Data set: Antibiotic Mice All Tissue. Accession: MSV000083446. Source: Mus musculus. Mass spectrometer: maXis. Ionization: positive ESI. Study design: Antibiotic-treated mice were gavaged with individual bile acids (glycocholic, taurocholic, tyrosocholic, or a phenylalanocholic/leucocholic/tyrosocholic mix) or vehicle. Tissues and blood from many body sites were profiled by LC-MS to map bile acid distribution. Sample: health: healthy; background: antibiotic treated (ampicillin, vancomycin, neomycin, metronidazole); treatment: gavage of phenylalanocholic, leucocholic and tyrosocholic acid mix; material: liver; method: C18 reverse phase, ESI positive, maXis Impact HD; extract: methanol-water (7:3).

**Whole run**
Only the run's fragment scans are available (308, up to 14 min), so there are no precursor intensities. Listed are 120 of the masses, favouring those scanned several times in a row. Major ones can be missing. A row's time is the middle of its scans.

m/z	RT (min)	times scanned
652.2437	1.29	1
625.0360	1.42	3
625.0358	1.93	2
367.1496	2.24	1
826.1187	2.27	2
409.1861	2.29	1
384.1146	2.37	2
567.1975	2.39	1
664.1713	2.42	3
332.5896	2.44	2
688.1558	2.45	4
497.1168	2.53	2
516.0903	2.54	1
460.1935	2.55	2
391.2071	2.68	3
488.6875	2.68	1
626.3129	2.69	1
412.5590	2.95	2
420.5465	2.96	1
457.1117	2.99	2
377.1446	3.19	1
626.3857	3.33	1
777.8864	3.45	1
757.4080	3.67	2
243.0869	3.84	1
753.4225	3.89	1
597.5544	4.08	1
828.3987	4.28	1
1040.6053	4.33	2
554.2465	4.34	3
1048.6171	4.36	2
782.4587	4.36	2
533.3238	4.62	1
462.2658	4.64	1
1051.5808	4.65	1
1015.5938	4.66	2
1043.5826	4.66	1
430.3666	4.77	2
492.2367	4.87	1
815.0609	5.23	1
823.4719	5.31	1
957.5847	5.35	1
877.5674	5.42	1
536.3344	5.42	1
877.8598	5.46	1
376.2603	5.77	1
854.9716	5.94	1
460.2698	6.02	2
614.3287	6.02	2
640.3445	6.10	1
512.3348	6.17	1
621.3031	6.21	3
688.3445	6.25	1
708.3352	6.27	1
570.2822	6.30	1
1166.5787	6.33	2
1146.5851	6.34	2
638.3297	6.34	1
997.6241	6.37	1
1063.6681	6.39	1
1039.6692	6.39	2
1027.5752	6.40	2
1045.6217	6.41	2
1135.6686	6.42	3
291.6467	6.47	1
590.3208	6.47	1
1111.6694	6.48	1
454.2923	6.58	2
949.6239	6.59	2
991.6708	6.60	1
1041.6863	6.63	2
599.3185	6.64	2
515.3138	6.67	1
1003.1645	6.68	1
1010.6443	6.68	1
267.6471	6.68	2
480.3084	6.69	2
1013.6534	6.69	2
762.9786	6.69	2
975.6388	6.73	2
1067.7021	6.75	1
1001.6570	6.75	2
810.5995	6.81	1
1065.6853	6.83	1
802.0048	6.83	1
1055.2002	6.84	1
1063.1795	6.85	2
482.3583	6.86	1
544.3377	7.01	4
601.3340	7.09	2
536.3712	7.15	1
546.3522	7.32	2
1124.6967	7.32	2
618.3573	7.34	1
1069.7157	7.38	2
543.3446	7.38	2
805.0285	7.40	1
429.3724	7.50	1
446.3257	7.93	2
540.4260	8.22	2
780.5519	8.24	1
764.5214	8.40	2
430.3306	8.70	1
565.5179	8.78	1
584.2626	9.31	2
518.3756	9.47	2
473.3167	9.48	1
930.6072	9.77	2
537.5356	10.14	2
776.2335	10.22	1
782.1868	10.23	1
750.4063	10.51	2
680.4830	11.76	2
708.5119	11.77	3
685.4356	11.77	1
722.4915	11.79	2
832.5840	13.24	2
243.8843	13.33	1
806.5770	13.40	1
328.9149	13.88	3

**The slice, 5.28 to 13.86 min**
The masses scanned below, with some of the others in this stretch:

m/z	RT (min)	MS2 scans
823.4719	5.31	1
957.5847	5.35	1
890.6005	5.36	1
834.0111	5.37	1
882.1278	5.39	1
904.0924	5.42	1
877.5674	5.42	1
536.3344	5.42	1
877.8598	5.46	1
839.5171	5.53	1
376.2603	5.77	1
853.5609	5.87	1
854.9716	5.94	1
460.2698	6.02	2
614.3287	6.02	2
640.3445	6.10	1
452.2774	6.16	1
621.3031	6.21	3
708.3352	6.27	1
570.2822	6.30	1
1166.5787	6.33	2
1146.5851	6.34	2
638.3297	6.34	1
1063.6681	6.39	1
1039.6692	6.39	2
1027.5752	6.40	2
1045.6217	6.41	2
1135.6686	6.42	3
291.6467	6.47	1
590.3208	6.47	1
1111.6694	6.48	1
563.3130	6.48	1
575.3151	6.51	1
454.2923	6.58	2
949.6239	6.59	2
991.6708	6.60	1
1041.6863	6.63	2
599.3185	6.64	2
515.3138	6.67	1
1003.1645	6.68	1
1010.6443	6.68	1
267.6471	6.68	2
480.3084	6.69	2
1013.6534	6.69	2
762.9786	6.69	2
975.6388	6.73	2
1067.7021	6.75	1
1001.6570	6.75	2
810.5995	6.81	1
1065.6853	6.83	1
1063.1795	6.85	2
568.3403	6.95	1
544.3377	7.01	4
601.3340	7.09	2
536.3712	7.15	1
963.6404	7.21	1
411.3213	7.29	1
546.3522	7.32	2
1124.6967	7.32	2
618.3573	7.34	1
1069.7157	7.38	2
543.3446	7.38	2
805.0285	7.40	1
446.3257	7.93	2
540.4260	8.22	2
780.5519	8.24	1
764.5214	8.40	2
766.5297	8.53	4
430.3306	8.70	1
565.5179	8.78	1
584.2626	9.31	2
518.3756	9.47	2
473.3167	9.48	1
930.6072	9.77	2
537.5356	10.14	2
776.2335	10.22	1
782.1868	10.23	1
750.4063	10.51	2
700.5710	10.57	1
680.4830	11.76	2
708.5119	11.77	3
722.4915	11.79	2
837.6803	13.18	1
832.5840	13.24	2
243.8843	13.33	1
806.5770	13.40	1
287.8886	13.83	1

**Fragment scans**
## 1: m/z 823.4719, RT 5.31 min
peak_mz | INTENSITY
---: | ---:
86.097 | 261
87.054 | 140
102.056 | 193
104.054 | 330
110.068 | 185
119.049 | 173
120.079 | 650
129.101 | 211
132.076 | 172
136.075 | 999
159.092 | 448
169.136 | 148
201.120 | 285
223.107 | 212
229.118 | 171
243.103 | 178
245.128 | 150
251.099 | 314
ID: Small ions: 87.054 C3H7N2O+, 86.097 C5H12N+. Commonly read as 86.097 (leucine or isoleucine immonium), though other structures fit.

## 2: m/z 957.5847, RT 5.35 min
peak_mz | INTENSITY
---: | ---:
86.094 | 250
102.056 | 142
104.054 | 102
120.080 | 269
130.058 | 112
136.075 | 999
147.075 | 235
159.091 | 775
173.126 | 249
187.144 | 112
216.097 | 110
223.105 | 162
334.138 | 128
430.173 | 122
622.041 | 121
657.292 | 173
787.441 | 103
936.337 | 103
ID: Small ions: 159.091 C10H11N2+, 147.075 C5H11N2O3+, 120.080 C8H10N+. Commonly read as 159.091 (tryptophan immonium), 120.080 (phenylalanine immonium), though other structures fit.

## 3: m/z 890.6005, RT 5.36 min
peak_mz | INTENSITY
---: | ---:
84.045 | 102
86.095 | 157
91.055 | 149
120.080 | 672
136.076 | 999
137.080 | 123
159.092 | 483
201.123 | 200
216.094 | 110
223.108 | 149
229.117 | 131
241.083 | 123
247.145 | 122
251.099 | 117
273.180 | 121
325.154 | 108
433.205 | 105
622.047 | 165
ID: Small ions: 136.076 C8H10NO+, 120.080 C8H10N+, 84.045 C4H6NO+. Commonly read as 136.076 (tyrosine immonium), 120.080 (phenylalanine immonium), though other structures fit.

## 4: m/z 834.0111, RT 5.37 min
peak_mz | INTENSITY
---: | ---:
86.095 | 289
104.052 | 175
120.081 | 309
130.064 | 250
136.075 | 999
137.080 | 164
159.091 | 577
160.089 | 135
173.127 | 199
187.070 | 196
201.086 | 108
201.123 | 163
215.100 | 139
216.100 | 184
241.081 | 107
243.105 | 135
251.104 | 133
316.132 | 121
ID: Small ions: 159.091 C10H11N2+, 136.075 C8H10NO+, 130.064 C9H8N+, 120.081 C8H10N+, 86.095 C5H12N+. Commonly read as 159.091 (tryptophan immonium), 136.075 (tyrosine immonium), 130.064 (indole methylene), though other structures fit.

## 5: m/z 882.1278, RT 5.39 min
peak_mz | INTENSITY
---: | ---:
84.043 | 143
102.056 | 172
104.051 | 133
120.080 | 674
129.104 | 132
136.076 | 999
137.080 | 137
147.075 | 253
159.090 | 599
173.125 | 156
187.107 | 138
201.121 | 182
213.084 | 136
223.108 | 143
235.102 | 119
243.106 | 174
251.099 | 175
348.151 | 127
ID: Small ions: 136.076 C8H10NO+, 120.080 C8H10N+, 84.043 C4H6NO+. Commonly read as 136.076 (tyrosine immonium), 120.080 (phenylalanine immonium), though other structures fit.

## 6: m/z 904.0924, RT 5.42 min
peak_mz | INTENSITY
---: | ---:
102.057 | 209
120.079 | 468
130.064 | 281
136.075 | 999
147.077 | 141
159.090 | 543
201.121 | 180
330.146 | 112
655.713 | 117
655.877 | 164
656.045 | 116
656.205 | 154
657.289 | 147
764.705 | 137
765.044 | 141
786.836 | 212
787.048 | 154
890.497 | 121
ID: Small ions: 130.064 C9H8N+, 120.079 C8H10N+. Commonly read as 130.064 (indole methylene), 120.079 (phenylalanine immonium), though other structures fit.

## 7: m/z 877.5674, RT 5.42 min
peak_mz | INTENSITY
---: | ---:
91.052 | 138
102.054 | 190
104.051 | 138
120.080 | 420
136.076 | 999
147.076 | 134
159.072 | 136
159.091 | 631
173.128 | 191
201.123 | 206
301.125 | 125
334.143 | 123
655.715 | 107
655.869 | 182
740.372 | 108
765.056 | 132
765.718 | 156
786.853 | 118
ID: Small ions: 159.091 C10H11N2+, 147.076 C5H11N2O3+, 136.076 C8H10NO+, 120.080 C8H10N+. Commonly read as 159.091 (tryptophan immonium), 136.076 (tyrosine immonium), 120.080 (phenylalanine immonium), though other structures fit.

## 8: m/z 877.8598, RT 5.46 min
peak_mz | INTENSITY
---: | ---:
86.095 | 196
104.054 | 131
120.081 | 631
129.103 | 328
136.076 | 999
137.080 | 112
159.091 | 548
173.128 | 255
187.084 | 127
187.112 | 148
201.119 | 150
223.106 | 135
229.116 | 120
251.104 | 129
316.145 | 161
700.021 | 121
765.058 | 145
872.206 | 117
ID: Small ions: 159.091 C10H11N2+, 136.076 C8H10NO+, 120.081 C8H10N+. Commonly read as 159.091 (tryptophan immonium), 136.076 (tyrosine immonium), 120.081 (phenylalanine immonium), though other structures fit.

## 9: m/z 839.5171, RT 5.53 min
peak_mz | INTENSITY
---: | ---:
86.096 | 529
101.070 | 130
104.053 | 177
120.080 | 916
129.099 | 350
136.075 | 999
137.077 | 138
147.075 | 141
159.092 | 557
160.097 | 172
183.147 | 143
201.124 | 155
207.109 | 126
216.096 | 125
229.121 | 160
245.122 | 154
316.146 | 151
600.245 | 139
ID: Small ions: 120.080 C8H10N+, 86.096 C5H12N+. Commonly read as 120.080 (phenylalanine immonium), 86.096 (leucine or isoleucine immonium), though other structures fit.

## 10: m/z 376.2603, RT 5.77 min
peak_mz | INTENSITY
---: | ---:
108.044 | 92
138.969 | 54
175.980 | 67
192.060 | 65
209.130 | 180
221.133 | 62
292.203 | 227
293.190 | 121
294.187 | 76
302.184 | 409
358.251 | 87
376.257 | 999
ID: [M+H]+ of C21H33N3O3; best candidate, uncertain: CC(C)(C)C(=O)Nc1cc(NC(=O)C(C)(C)C)cc(NC(=O)C(C)(C)C)c1. A better scan would help confirm this. Confidence 0.55.
Assigned peaks: 376.257 precursor; 302.184 C17H24N3O2+ (C4H10O lost); 292.203 C18H28O3+•; 108.044 C6H6NO+
Chance of each structure for C21H33N3O3 [M+H]+: 0.55 CC(C)(C)C(=O)Nc1cc(NC(=O)C(C)(C)C)cc(NC(=O)C(C)(C)C)c1; 0.03 N-[3,5-bis(2-methylbutanoylamino)phenyl]-2-methylbutanamide, CCC(C)C(=O)Nc1cc(NC(=O)C(C)CC)cc(NC(=O)C(C)CC)c1; 0.42 something else

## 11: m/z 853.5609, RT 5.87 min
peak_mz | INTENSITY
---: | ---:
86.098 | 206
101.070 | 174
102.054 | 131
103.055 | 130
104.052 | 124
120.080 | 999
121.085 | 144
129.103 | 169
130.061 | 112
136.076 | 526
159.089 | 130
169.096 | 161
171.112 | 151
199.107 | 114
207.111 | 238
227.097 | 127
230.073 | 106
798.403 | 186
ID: Small ions: 136.076 C8H10NO+, 129.103 C6H13N2O+, 120.080 C8H10N+, 103.055 C8H7+, 102.054 C4H8NO2+, 101.070 C4H9N2O+. Commonly read as 136.076 (tyrosine immonium), 120.080 (phenylalanine immonium), though other structures fit.

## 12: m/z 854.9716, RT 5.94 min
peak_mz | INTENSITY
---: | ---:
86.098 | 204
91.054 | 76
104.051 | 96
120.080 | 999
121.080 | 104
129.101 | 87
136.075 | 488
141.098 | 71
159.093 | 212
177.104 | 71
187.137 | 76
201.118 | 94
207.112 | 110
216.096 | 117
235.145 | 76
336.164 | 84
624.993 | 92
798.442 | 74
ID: Small ions: 120.080 C8H10N+, 91.054 C7H7+. Commonly read as 120.080 (phenylalanine immonium), though other structures fit.

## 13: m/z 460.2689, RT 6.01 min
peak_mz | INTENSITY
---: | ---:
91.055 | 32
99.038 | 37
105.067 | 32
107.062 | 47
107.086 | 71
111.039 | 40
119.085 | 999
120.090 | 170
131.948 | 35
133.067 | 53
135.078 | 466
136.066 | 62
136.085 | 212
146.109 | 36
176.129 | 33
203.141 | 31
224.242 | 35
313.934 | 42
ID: Small ions: 119.085 C9H11+, 107.086 C8H11+.

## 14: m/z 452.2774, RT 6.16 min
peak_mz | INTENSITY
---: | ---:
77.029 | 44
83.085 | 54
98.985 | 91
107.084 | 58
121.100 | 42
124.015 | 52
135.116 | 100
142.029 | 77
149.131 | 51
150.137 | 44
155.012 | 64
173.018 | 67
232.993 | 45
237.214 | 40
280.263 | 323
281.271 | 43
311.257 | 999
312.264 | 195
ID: lysophosphatidylethanolamine; LPE 16:1; C21H42NO7P; [M+H]+.
Assigned peaks: 311.257 C19H35O3+; 280.263 C18H34NO+; 135.116 C10H15+; 124.015 C2H7NO3P+; 121.100 C9H13+; 98.985 H4O4P+; 83.085 C6H11+

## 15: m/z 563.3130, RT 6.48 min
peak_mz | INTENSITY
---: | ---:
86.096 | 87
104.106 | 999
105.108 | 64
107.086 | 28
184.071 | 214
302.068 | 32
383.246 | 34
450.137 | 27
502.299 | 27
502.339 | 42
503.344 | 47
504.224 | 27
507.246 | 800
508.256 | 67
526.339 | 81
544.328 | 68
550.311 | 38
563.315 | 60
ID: Small ions: 104.106 C5H14NO+, 86.096 C5H12N+. Commonly read as 104.106 (choline), though other structures fit.

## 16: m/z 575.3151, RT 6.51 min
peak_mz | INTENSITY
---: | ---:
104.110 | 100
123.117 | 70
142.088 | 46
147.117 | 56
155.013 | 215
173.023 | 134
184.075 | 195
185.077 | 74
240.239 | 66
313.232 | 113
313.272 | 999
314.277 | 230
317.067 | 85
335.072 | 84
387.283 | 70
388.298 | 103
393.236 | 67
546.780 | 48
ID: Small ions: 147.117 C11H15+, 123.117 C9H15+.

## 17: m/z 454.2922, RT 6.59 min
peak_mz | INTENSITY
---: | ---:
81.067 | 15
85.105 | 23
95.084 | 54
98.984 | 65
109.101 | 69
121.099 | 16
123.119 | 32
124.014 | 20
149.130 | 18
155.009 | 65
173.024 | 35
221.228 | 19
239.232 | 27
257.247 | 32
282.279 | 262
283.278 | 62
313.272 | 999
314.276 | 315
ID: Lipid: LPE 16:0 (C21H44NO7P, [M+H]+).
Assigned peaks: 313.272 C19H37O3+; 282.279 C18H36NO+; 155.009 C3H8O5P+; 109.101 C8H13+; 98.984 H4O4P+

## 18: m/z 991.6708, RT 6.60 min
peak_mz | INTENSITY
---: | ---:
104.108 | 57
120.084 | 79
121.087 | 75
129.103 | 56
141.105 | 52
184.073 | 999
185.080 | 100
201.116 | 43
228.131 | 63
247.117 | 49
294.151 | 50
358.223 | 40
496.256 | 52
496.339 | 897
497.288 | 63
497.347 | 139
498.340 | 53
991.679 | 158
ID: Composition C48H101N2O14P2+; not identified further. Confidence 0.98.
Assigned peaks: 991.679 precursor; 496.256 C22H44NO7P2+; 247.117 C11H19O6+; 185.080 C9H13O4+; 184.073 C5H15NO4P+

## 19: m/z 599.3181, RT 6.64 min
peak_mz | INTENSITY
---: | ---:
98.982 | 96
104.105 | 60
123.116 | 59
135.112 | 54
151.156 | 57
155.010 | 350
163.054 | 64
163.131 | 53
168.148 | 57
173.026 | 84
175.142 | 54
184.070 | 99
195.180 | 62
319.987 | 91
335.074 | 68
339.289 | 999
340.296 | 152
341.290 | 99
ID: Small ions: 135.112 C5H15N2O2+, 123.116 C9H15+.

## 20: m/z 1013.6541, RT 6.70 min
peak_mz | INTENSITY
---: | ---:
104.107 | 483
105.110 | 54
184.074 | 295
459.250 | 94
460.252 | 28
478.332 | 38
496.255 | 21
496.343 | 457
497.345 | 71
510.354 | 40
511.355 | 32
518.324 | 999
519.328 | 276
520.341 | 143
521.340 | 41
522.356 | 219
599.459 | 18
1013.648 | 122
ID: Composition C48H100N2NaO14P2+; not identified further. Confidence 0.96. Likely class: Glycerophospholipids.
Assigned peaks: 1013.648 precursor; 104.107 C5H14NO+

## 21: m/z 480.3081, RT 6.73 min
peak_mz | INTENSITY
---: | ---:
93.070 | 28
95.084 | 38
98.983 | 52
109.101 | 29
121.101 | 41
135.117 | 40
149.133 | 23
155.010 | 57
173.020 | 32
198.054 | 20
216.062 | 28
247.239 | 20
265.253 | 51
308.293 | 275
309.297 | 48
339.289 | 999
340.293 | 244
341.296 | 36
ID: Fragments are those of a lysophosphatidylethanolamine. Mass fits LPE 18:1, C23H46NO7P, as [M+H]+.
Assigned peaks: 339.289 C21H39O3+; 308.293 C20H38NO+; 265.253 C18H33O+; 155.010 C3H8O5P+; 121.101 C9H13+

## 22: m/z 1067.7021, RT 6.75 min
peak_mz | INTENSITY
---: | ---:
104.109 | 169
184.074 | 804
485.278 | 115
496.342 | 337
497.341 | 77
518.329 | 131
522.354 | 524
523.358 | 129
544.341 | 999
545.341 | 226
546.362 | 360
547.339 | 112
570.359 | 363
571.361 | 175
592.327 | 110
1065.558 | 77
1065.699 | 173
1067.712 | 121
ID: Tentative composition C54H105N2O14P2+. This ion alone may not settle the call. Some main peaks are unassigned, so the spectrum may be mixed.

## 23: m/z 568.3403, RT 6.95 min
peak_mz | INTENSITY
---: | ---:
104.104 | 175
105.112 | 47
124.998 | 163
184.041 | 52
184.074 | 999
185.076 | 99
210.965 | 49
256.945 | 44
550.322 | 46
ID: Composition C30H51NO7P+; not identified further. A better scan would help confirm this.

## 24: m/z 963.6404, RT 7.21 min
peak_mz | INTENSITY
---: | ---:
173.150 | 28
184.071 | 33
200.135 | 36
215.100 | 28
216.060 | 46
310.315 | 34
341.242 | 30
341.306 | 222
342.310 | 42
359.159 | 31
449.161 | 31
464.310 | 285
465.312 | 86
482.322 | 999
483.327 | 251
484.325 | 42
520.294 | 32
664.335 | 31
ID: Composition C46H97N2O14P2+; not identified further. Confidence 0.95. Likely class: Glycerophospholipids.
Assigned peaks: 464.310 C23H47NO6P+

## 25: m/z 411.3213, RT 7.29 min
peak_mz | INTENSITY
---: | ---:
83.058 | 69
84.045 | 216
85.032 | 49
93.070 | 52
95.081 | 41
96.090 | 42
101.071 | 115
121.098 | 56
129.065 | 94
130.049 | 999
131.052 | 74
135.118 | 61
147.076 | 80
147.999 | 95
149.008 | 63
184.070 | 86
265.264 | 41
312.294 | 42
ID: C23H43N2O4+; most likely C23H42N2O4 as [M+H]+. No structure assigned. Confidence 0.90. Likely class: Carboxylic acids and derivatives. A better scan would help confirm this.
Assigned peaks: 265.264 C17H33N2+; 147.076 C5H11N2O3+; 130.049 C5H8NO3+; 129.065 C5H9N2O2+; 101.071 C4H9N2O+; 93.070 C7H9+

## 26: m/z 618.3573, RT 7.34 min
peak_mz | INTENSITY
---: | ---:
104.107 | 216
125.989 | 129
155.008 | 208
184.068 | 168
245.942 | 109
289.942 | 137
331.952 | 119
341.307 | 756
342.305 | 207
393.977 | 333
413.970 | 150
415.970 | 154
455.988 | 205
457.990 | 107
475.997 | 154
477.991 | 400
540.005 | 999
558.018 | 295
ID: Tentative composition C27H57NO12P+. Some main peaks are unassigned, so the spectrum may be mixed.

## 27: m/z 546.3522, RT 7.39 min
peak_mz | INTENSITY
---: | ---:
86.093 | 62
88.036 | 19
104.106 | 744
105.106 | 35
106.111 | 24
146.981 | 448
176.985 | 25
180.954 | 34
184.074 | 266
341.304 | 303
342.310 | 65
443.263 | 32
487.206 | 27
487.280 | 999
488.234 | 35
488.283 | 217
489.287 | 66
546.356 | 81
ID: C26H54NO7P, [M+Na]+: LPC 18:0 or an isomer (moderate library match). Class: lysophosphatidylcholine.
Assigned peaks: 546.356 precursor; 487.280 C23H45NaO7P+ (C3H9N lost); 341.304 C21H41O3+; 146.981 C2H5NaO4P+; 104.106 C5H14NO+

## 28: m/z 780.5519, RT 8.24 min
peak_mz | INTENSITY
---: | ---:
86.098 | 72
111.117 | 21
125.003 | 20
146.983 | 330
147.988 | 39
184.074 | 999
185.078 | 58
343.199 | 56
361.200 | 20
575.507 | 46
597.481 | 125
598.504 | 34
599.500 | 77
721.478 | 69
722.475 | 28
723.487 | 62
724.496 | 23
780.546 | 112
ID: Tentative composition C42H80NNaO8P+. Confidence 0.62. Likely class: Glycerophospholipids.
Assigned peaks: 780.546 precursor; 723.487 C39H73NaO8P+ (C3H7N lost); 721.478 C39H71NaO8P+ (C3H9N lost); 343.199 C16H33NaO4P+; 146.983 C4H4O4P+

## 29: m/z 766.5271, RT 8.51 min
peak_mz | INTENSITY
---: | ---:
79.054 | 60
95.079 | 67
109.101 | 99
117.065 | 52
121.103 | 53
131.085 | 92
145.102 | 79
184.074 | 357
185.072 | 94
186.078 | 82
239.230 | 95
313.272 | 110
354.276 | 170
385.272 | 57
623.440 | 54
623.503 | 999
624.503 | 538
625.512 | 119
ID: Tentative composition C43H75NO8P+. What was isolated is the M+2 isotope of that ion. Confidence 0.63.

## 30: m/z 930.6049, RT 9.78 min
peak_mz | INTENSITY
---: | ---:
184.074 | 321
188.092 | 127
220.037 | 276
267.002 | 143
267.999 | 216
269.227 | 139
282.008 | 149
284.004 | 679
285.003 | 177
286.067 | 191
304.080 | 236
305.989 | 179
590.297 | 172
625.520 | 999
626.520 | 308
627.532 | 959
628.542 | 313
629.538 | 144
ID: C49H89NO13P+; most likely C49H88NO13P as [M+H]+. No structure assigned. Confidence 0.82. Likely class: Glycerophospholipids.
Assigned peaks: 628.542 C37H75NO4P+; 627.532 C41H71O4+; 625.520 C41H69O4+; 304.080 C15H14NO6+; 286.067 C8H17NO8P+; 284.004 C10H6NO9+; 269.227 C20H29+; 267.999 C10H7NO6P+; 188.092 C8H14NO4+

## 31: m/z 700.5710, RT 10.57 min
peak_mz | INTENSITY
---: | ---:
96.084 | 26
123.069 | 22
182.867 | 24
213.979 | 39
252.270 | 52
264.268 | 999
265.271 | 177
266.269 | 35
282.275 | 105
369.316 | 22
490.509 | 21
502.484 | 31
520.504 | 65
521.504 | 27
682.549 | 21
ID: Level 3: HexCer 18:1;O2/16:0 | C40H77NO8 | [M+H]+. Double-bond positions are not determined.
Assigned peaks: 264.268 C18H34N+

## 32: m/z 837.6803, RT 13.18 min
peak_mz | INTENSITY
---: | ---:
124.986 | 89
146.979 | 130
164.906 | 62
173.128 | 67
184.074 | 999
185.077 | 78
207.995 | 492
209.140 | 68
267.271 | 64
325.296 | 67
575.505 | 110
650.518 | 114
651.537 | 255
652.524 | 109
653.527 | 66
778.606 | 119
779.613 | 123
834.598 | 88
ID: Tentatively the lipid SM 44:4;O2 (C49H93N2O6P, [M+H]+). Confidence 0.59.
Assigned peaks: 779.613 C46H86NO6P+•; 778.606 C46H85NO6P+ (C3H9N lost); 653.527 C39H74O5P+; 652.524 C38H73N2O4P+•; 651.537 C39H74NO4P+•; 173.128 C8H17N2O2+

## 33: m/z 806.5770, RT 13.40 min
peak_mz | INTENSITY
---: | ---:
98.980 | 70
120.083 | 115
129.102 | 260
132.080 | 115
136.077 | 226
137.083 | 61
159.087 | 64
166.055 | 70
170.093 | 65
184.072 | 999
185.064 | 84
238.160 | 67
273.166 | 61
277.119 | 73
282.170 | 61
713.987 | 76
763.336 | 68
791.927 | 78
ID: Small ions: 132.080 C9H10N+, 129.102 C6H13N2O+.

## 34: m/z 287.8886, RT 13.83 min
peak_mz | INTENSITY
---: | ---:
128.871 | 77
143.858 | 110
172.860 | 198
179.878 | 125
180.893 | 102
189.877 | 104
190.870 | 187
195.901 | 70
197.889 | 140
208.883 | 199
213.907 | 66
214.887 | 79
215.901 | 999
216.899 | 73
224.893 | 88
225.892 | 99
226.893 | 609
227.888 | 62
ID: Reads as inorganic or metal-containing ion. Confidence 0.80.

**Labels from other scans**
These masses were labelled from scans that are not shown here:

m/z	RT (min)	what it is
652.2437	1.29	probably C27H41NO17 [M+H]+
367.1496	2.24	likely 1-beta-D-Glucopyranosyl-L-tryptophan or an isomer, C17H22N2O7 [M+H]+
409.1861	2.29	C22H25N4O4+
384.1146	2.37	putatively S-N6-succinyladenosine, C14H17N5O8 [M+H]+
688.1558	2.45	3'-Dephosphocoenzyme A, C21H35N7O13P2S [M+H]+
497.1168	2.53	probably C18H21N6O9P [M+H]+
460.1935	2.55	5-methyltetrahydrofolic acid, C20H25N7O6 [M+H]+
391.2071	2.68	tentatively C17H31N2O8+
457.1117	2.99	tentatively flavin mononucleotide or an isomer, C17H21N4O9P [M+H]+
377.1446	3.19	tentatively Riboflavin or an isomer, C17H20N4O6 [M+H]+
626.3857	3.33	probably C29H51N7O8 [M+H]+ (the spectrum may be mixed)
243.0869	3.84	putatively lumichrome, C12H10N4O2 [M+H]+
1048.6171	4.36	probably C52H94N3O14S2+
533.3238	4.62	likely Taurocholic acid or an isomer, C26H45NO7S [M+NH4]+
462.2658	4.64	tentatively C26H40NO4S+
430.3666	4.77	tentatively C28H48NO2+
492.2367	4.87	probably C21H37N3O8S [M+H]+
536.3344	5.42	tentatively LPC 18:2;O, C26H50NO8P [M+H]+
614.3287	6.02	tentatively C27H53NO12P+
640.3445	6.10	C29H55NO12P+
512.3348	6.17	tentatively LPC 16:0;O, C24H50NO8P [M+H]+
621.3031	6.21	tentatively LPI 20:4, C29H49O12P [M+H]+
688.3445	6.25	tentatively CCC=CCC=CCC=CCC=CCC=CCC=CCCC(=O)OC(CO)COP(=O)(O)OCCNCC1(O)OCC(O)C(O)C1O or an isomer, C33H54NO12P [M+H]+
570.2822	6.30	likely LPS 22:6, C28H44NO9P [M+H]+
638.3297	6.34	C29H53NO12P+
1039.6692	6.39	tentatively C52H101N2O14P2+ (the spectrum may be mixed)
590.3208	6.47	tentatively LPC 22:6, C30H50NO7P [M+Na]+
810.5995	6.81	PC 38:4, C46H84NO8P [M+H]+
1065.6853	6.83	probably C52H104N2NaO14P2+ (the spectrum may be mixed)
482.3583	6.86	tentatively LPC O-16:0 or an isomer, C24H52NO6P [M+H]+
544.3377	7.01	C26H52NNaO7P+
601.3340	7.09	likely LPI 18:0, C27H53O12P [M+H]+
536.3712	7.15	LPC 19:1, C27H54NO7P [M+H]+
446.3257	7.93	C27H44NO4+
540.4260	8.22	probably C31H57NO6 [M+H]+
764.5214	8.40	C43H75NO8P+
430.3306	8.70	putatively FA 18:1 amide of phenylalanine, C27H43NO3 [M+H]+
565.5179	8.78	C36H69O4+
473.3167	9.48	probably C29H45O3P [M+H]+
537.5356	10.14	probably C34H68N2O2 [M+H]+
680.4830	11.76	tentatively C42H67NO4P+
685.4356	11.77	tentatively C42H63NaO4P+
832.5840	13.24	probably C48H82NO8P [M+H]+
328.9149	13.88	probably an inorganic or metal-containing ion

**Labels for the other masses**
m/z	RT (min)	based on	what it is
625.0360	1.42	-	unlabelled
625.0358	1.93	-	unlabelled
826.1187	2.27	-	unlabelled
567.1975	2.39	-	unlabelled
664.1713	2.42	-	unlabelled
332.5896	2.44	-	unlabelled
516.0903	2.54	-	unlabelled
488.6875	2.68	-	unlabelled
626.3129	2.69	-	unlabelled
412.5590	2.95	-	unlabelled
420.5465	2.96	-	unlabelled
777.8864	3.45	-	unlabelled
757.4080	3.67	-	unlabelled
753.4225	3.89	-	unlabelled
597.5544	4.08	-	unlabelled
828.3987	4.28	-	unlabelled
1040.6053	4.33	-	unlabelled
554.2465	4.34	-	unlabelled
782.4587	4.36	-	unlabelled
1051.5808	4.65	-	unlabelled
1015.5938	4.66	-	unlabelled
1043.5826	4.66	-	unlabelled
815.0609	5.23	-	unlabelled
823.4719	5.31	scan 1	unlabelled
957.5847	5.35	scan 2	unlabelled
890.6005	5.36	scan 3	unlabelled
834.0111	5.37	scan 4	unlabelled
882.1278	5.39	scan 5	unlabelled
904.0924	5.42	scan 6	unlabelled
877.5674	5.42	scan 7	unlabelled
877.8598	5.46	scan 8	unlabelled
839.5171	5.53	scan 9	unlabelled
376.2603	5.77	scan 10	tentatively CC(C)(C)C(=O)Nc1cc(NC(=O)C(C)(C)C)cc(NC(=O)C(C)(C)C)c1, C21H33N3O3 [M+H]+, usually a lab contaminant
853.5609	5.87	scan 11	unlabelled
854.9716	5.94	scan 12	unlabelled
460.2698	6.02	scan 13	unlabelled
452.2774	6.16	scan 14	LPE 16:1, C21H42NO7P [M+H]+
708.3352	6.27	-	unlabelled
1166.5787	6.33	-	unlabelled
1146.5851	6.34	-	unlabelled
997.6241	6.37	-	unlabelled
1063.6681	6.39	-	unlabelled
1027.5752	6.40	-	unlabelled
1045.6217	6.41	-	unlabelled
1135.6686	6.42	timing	probably [2M+H]+ of the molecule that gives 590.3208 (tentatively LPC 22:6)
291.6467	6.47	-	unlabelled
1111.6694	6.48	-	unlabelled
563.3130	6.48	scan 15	unlabelled
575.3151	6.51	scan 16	unlabelled
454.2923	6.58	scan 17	LPE 16:0, C21H44NO7P [M+H]+
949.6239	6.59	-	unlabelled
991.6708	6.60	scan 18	C48H101N2O14P2+
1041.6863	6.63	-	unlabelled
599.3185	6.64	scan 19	unlabelled
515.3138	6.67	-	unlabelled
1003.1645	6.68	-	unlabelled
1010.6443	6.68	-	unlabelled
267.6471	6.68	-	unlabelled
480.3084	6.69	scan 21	LPE 18:1, C23H46NO7P [M+H]+
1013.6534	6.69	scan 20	C48H100N2NaO14P2+
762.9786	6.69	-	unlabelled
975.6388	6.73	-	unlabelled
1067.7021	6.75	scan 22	tentatively C54H105N2O14P2+ (the spectrum may be mixed)
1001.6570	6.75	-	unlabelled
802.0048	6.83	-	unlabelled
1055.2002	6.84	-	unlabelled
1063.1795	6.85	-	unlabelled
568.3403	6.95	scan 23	probably C30H51NO7P+
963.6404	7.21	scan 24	C46H97N2O14P2+
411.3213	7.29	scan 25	probably C23H42N2O4 [M+H]+
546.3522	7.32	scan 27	tentatively LPC 18:0 or an isomer, C26H54NO7P [M+Na]+
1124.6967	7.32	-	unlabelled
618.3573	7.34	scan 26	tentatively C27H57NO12P+ (the spectrum may be mixed)
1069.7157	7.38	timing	probably [2M+Na]+ of the molecule that gives 546.3522 (tentatively LPC 18:0 or an isomer)
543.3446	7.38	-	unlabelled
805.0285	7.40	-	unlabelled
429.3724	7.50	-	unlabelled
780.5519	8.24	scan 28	tentatively C42H80NNaO8P+
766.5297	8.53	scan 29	perhaps an isotope peak of C43H75NO8P+
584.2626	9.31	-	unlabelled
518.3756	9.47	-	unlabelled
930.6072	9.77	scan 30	probably C49H88NO13P [M+H]+
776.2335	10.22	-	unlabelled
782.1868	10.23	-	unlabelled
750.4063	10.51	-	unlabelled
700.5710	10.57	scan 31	HexCer 18:1;O2/16:0, C40H77NO8 [M+H]+
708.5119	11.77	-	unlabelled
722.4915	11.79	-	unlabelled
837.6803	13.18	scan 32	tentatively SM 44:4;O2, C49H93N2O6P [M+H]+
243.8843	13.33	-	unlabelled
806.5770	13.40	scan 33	unlabelled
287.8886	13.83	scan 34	probably an inorganic or metal-containing ion

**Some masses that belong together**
- At 6.47 min, 2 masses probably come from one molecule, tentatively LPC 22:6 (C30H50NO7P): 590.3208 [M+Na]+ and 1135.6686 [2M+H]+.
- At 7.32 min, 2 masses probably come from one molecule, tentatively LPC 18:0 or an isomer (C26H54NO7P): 546.3522 [M+Na]+ and 1069.7157 [2M+Na]+.